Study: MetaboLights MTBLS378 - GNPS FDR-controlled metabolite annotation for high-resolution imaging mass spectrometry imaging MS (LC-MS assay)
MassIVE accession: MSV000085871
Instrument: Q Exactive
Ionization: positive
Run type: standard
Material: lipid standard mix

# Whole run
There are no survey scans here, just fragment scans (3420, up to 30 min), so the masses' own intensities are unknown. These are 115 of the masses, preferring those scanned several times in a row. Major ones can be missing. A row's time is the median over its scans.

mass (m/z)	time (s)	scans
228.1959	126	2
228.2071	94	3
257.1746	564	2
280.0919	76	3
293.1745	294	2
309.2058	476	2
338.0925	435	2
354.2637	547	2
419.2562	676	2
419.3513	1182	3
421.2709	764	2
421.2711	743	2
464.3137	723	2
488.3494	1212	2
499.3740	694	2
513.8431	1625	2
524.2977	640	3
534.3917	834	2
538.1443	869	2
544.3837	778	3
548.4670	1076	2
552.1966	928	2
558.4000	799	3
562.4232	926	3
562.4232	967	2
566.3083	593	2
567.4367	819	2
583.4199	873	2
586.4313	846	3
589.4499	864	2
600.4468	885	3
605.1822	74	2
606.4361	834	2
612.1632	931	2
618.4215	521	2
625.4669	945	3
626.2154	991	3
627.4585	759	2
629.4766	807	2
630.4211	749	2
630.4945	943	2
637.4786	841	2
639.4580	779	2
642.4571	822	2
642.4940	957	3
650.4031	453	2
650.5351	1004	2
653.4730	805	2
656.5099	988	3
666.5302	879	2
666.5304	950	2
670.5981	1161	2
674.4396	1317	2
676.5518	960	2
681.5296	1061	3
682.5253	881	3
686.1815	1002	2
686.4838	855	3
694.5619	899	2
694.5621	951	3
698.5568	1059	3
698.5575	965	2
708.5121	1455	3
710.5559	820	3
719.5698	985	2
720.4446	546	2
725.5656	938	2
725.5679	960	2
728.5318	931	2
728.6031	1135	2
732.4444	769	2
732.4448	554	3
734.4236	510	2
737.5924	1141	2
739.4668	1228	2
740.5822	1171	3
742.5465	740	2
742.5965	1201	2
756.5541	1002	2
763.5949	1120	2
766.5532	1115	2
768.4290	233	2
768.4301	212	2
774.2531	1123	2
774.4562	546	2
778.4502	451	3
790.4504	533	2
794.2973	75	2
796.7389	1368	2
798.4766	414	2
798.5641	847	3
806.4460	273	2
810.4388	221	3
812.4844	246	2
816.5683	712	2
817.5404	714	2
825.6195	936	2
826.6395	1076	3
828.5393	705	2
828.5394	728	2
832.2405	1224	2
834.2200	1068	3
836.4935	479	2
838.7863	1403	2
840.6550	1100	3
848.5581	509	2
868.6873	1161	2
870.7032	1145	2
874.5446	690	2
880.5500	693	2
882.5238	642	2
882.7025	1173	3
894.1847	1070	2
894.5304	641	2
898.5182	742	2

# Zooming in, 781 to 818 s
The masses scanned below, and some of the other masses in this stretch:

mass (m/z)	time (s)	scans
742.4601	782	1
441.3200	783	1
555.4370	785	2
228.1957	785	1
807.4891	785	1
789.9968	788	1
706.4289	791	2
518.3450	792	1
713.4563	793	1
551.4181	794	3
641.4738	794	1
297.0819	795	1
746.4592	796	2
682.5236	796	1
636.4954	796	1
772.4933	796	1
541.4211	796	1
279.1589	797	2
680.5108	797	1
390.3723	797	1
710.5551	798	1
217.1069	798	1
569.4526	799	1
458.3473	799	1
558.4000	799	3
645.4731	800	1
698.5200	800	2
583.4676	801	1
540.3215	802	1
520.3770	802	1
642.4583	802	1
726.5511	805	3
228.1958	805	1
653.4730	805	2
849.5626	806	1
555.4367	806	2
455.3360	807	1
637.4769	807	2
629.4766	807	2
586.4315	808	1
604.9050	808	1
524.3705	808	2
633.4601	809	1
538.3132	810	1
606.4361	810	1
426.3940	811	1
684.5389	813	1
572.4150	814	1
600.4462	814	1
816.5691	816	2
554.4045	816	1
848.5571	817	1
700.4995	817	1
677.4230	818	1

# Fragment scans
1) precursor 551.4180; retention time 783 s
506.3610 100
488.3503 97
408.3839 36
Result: Tentative composition C28H60N2O6P+. This scan alone may not settle the call. Estimated probability 0.68.
Peak assignments:
  m/z 506.3610 C26H53NO6P+ (loss of C2H7N)
  m/z 488.3503 C26H51NO5P+
  m/z 408.3839 C26H50NO2+

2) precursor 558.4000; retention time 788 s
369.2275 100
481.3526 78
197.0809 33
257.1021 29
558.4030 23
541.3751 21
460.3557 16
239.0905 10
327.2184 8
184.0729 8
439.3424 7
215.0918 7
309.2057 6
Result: Likely formula C30H52O8 ([M+NH4]+, ion C30H56NO8+). This scan alone may not settle the call. Estimated probability 0.73.
Peak assignments:
  m/z 558.4030 C30H56NO8+ (precursor)
  m/z 541.3751 C30H53O8+ (loss of NH3)
  m/z 481.3526 C28H49O6+ (loss of C2H7NO2)
  m/z 460.3557 C29H48O4+•
  m/z 439.3424 C26H47O5+
  m/z 369.2275 C20H33O6+
  m/z 327.2184 C18H31O5+
  m/z 309.2057 C18H29O4+
  m/z 257.1021 C12H17O6+
  m/z 215.0918 C10H15O5+
  m/z 197.0809 C10H13O4+

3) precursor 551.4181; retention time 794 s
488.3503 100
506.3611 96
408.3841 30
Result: Tentative composition C28H60N2O6P+. This scan alone may not settle the call. Estimated probability 0.70.
Peak assignments:
  m/z 506.3611 C26H53NO6P+ (loss of C2H7N)
  m/z 488.3503 C26H51NO5P+
  m/z 408.3841 C26H50NO2+

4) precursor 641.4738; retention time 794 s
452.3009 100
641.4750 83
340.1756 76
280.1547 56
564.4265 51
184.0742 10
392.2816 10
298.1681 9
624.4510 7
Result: Formula candidates: C35H65N2O8+, score 0.25. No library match.

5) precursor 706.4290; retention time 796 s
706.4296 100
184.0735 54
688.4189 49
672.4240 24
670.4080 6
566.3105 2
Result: Tentative composition C35H65NO11P+.
Peak assignments:
  m/z 706.4296 C35H65NO11P+ (precursor)
  m/z 688.4189 C35H63NO10P+ (loss of H2O)
  m/z 670.4080 C35H61NO9P+ (loss of 2 H2O)
  m/z 566.3105 C26H49NO10P+

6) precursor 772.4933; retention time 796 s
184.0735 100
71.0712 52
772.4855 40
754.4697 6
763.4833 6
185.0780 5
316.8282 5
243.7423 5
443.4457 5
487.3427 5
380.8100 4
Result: Level 3: PC 36:9 | C44H70NO8P | [M+H]+.
Peak assignments:
  m/z 772.4855 C44H71NO8P+ (precursor)
  m/z 487.3427 C30H47O5+
  m/z 443.4457 C28H59O3+

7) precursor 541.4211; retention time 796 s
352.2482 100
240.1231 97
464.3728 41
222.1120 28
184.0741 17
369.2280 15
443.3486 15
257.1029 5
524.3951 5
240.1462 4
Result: Formula candidates: C30H57N2O6+, score 0.20. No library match.

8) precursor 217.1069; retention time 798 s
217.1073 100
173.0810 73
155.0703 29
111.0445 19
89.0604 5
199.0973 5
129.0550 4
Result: [M+H]+ of C10H16O5; a weak lead is Lactone G (AA-DEG), O=C1CCCCC(=O)OCCOCCO1 or something close to it. Estimated probability 0.64.
Candidates, with the chance of each:
  Lactone G (AA-DEG), O=C1CCCCC(=O)OCCOCCO1 as [M+H]+, p=0.32
  bis(2-hydroxyethyl) hexanedioate, O=C(CCCCC(=O)OCCO)OCCO as [M+H-H2O]+, p=0.07
  6-[2-(2-hydroxyethoxy)ethoxy]-6-oxohexanoic acid, O=C(O)CCCCC(=O)OCCOCCO as [M+H-H2O]+, p=0.06
  other, p=0.55
Peak assignments:
  m/z 217.1073 C10H17O5+ (precursor)
  m/z 199.0973 C10H15O4+ (loss of H2O)
  m/z 173.0810 C8H13O4+ (loss of C2H4O)
  m/z 155.0703 C8H11O3+ (loss of C2H6O2)
  m/z 129.0550 C6H9O3+ (loss of C4H8O2)
  m/z 111.0445 C6H7O2+
  m/z 89.0604 C4H9O2+

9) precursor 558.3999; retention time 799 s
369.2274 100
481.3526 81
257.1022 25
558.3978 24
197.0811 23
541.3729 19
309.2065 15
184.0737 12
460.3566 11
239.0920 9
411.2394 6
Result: Tentative composition C30H56NO8+. This scan alone may not settle the call. Estimated probability 0.68.
Peak assignments:
  m/z 558.3978 C30H56NO8+ (precursor)
  m/z 541.3729 C30H53O8+ (loss of NH3)
  m/z 481.3526 C28H49O6+ (loss of C2H7NO2)
  m/z 460.3566 C29H48O4+•
  m/z 369.2274 C20H33O6+
  m/z 309.2065 C18H29O4+
  m/z 257.1022 C12H17O6+
  m/z 239.0920 C12H15O5+
  m/z 197.0811 C10H13O4+

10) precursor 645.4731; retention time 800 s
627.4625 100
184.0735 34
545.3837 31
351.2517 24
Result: Formula candidates: C37H66NaO7+, score 0.78. The first would be C37H66O7 as [M+Na]+. Under C37H66NaO7+: fragments: 627.4625 C37H64NaO6+, 545.3837 C31H54NaO6+, 351.2517 C19H36NaO4+. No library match.

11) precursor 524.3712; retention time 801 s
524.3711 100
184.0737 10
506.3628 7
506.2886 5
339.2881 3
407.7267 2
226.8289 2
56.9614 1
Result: Tentative composition C26H55NO7P+. Estimated probability 0.66.
Peak assignments:
  m/z 524.3711 C26H55NO7P+ (precursor)
  m/z 506.3628 C26H53NO6P+ (loss of H2O)

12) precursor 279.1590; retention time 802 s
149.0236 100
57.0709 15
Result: Likely formula C16H22O4 ([M+H]+, ion C16H23O4+). This scan alone may not settle the call. Estimated probability 0.71.
Peak assignments:
  m/z 149.0236 C8H5O3+
  m/z 57.0709 C4H9+

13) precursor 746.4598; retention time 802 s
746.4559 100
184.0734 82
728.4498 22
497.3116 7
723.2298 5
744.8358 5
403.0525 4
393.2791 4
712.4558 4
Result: Formula candidates: C36H70NNaO11P+, score 0.15. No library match.

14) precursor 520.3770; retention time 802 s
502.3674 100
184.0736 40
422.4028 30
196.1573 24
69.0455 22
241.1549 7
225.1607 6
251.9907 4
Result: A weak lead: CerP 27:1;O2, C27H54NO6P, [M+H]+. This scan alone may not settle the call. Estimated probability 0.86.
Peak assignments:
  m/z 502.3674 C27H53NO5P+ (loss of H2O)
  m/z 225.1607 C10H26O3P+

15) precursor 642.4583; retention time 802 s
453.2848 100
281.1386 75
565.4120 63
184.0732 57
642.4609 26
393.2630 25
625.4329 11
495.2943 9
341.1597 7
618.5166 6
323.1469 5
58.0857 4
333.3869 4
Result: Formula candidates: C35H64NO9+, score 0.39. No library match.

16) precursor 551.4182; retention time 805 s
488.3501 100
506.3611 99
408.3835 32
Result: Tentative composition C28H60N2O6P+. This scan alone may not settle the call. Estimated probability 0.62.
Peak assignments:
  m/z 506.3611 C26H53NO6P+ (loss of C2H7N)
  m/z 488.3501 C26H51NO5P+
  m/z 408.3835 C26H50NO2+

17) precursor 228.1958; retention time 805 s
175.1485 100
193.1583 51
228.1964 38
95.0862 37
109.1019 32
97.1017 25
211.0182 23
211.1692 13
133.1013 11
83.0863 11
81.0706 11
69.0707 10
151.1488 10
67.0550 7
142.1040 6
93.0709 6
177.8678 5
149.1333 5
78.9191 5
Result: The ion is C13H26NO2+. Estimated probability 1.00.
Peak assignments:
  m/z 228.1964 C13H26NO2+ (precursor)
  m/z 211.1692 C13H23O2+ (loss of NH3)
  m/z 193.1583 C13H21O+ (loss of H2O + NH3)
  m/z 175.1485 C13H19+ (loss of 2 H2O + NH3)
  m/z 151.1488 C11H19+ (loss of C2H7NO2)
  m/z 149.1333 C11H17+
  m/z 133.1013 C10H13+
  m/z 109.1019 C8H13+
  m/z 97.1017 C7H13+
  m/z 95.0862 C7H11+
  m/z 93.0709 C7H9+
  m/z 83.0863 C6H11+
  m/z 81.0706 C6H9+
  m/z 69.0707 C5H9+
  m/z 67.0550 C5H7+

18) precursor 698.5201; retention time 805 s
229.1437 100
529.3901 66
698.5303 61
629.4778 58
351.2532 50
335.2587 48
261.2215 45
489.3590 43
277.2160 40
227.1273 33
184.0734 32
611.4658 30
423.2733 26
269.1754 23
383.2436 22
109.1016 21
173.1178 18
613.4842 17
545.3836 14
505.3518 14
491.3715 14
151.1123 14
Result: Fragments with one fitting formula: 173.1178 C9H17O3+, 151.1123 C10H15O+, 109.1016 C8H13+. Formula: undetermined. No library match.

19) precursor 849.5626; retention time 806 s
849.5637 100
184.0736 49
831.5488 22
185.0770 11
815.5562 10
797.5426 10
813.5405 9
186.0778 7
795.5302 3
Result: Losses from the precursor: H2O to 831.5488, 2 H2O to 813.5405. Formula: undetermined. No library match.

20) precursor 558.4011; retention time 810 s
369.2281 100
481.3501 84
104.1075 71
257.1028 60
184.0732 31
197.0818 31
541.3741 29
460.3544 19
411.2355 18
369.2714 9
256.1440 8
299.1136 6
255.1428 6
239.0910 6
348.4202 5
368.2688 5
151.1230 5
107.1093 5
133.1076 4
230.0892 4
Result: Losses from the precursor: NH3 to 541.3741. Fragments with one fitting formula: 151.1230 C9H15N2+, 104.1075 C5H14NO+. Formula: undetermined. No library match.

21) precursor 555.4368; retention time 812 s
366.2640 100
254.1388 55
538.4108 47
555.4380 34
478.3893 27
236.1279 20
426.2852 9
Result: Formula candidates: C31H59N2O6+, score 0.60. The first would be C31H55NO6 as [M+NH4]+. Under C31H59N2O6+: peaks explained: 538.4108 C31H56NO6+, 478.3893 C29H52NO4+, 426.2852 C23H40NO6+, 366.2640 C21H36NO4+, 254.1388 C13H20NO4+, 236.1279 C13H18NO3+. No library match.

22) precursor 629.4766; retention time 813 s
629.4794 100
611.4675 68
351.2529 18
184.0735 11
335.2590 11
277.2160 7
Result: Formula candidates: C37H66NaO6+, score 0.19. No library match.

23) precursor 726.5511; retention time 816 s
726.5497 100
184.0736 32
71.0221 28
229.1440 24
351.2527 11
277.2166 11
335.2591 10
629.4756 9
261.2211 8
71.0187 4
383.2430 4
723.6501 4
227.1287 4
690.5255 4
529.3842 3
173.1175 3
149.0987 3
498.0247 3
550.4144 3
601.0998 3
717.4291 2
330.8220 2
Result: Losses from the precursor: 2 H2O to 690.5255. Fragments with one fitting formula: 173.1175 C9H17O3+. Formula: undetermined. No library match.

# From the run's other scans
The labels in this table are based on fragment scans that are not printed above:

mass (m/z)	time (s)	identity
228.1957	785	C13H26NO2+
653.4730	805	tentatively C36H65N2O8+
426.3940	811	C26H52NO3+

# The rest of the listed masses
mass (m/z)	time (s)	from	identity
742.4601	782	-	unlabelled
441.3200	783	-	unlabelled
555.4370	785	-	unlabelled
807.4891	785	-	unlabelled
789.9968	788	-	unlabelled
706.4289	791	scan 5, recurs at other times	tentatively C35H65NO11P+ (perhaps background, or a peak's tail)
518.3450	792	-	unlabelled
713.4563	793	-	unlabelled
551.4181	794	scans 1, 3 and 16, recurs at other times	tentatively C28H60N2O6P+ (perhaps background, or a peak's tail)
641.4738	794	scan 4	unlabelled
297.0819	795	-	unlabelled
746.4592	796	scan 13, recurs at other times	unlabelled (perhaps background, or a peak's tail)
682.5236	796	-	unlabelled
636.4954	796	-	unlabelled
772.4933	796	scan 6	PC 36:9, C44H70NO8P [M+H]+
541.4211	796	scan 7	unlabelled
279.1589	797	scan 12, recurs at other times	probably C16H22O4 [M+H]+ (perhaps background, or a peak's tail)
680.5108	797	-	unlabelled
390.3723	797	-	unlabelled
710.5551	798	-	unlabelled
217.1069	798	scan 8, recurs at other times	tentatively Lactone G (AA-DEG) or an isomer, C10H16O5 [M+H]+, usually a lab contaminant (perhaps background, or a peak's tail)
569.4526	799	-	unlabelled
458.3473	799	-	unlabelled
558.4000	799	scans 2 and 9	probably C30H52O8 [M+NH4]+
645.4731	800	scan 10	unlabelled
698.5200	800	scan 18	unlabelled
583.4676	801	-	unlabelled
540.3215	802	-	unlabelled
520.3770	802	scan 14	tentatively CerP 27:1;O2, C27H54NO6P [M+H]+
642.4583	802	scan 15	unlabelled
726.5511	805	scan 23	unlabelled
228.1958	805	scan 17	C13H26NO2+
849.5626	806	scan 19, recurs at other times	unlabelled (perhaps background, or a peak's tail)
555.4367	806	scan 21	unlabelled
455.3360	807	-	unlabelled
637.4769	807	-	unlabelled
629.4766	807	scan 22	unlabelled
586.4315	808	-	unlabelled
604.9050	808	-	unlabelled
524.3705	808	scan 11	tentatively C26H55NO7P+
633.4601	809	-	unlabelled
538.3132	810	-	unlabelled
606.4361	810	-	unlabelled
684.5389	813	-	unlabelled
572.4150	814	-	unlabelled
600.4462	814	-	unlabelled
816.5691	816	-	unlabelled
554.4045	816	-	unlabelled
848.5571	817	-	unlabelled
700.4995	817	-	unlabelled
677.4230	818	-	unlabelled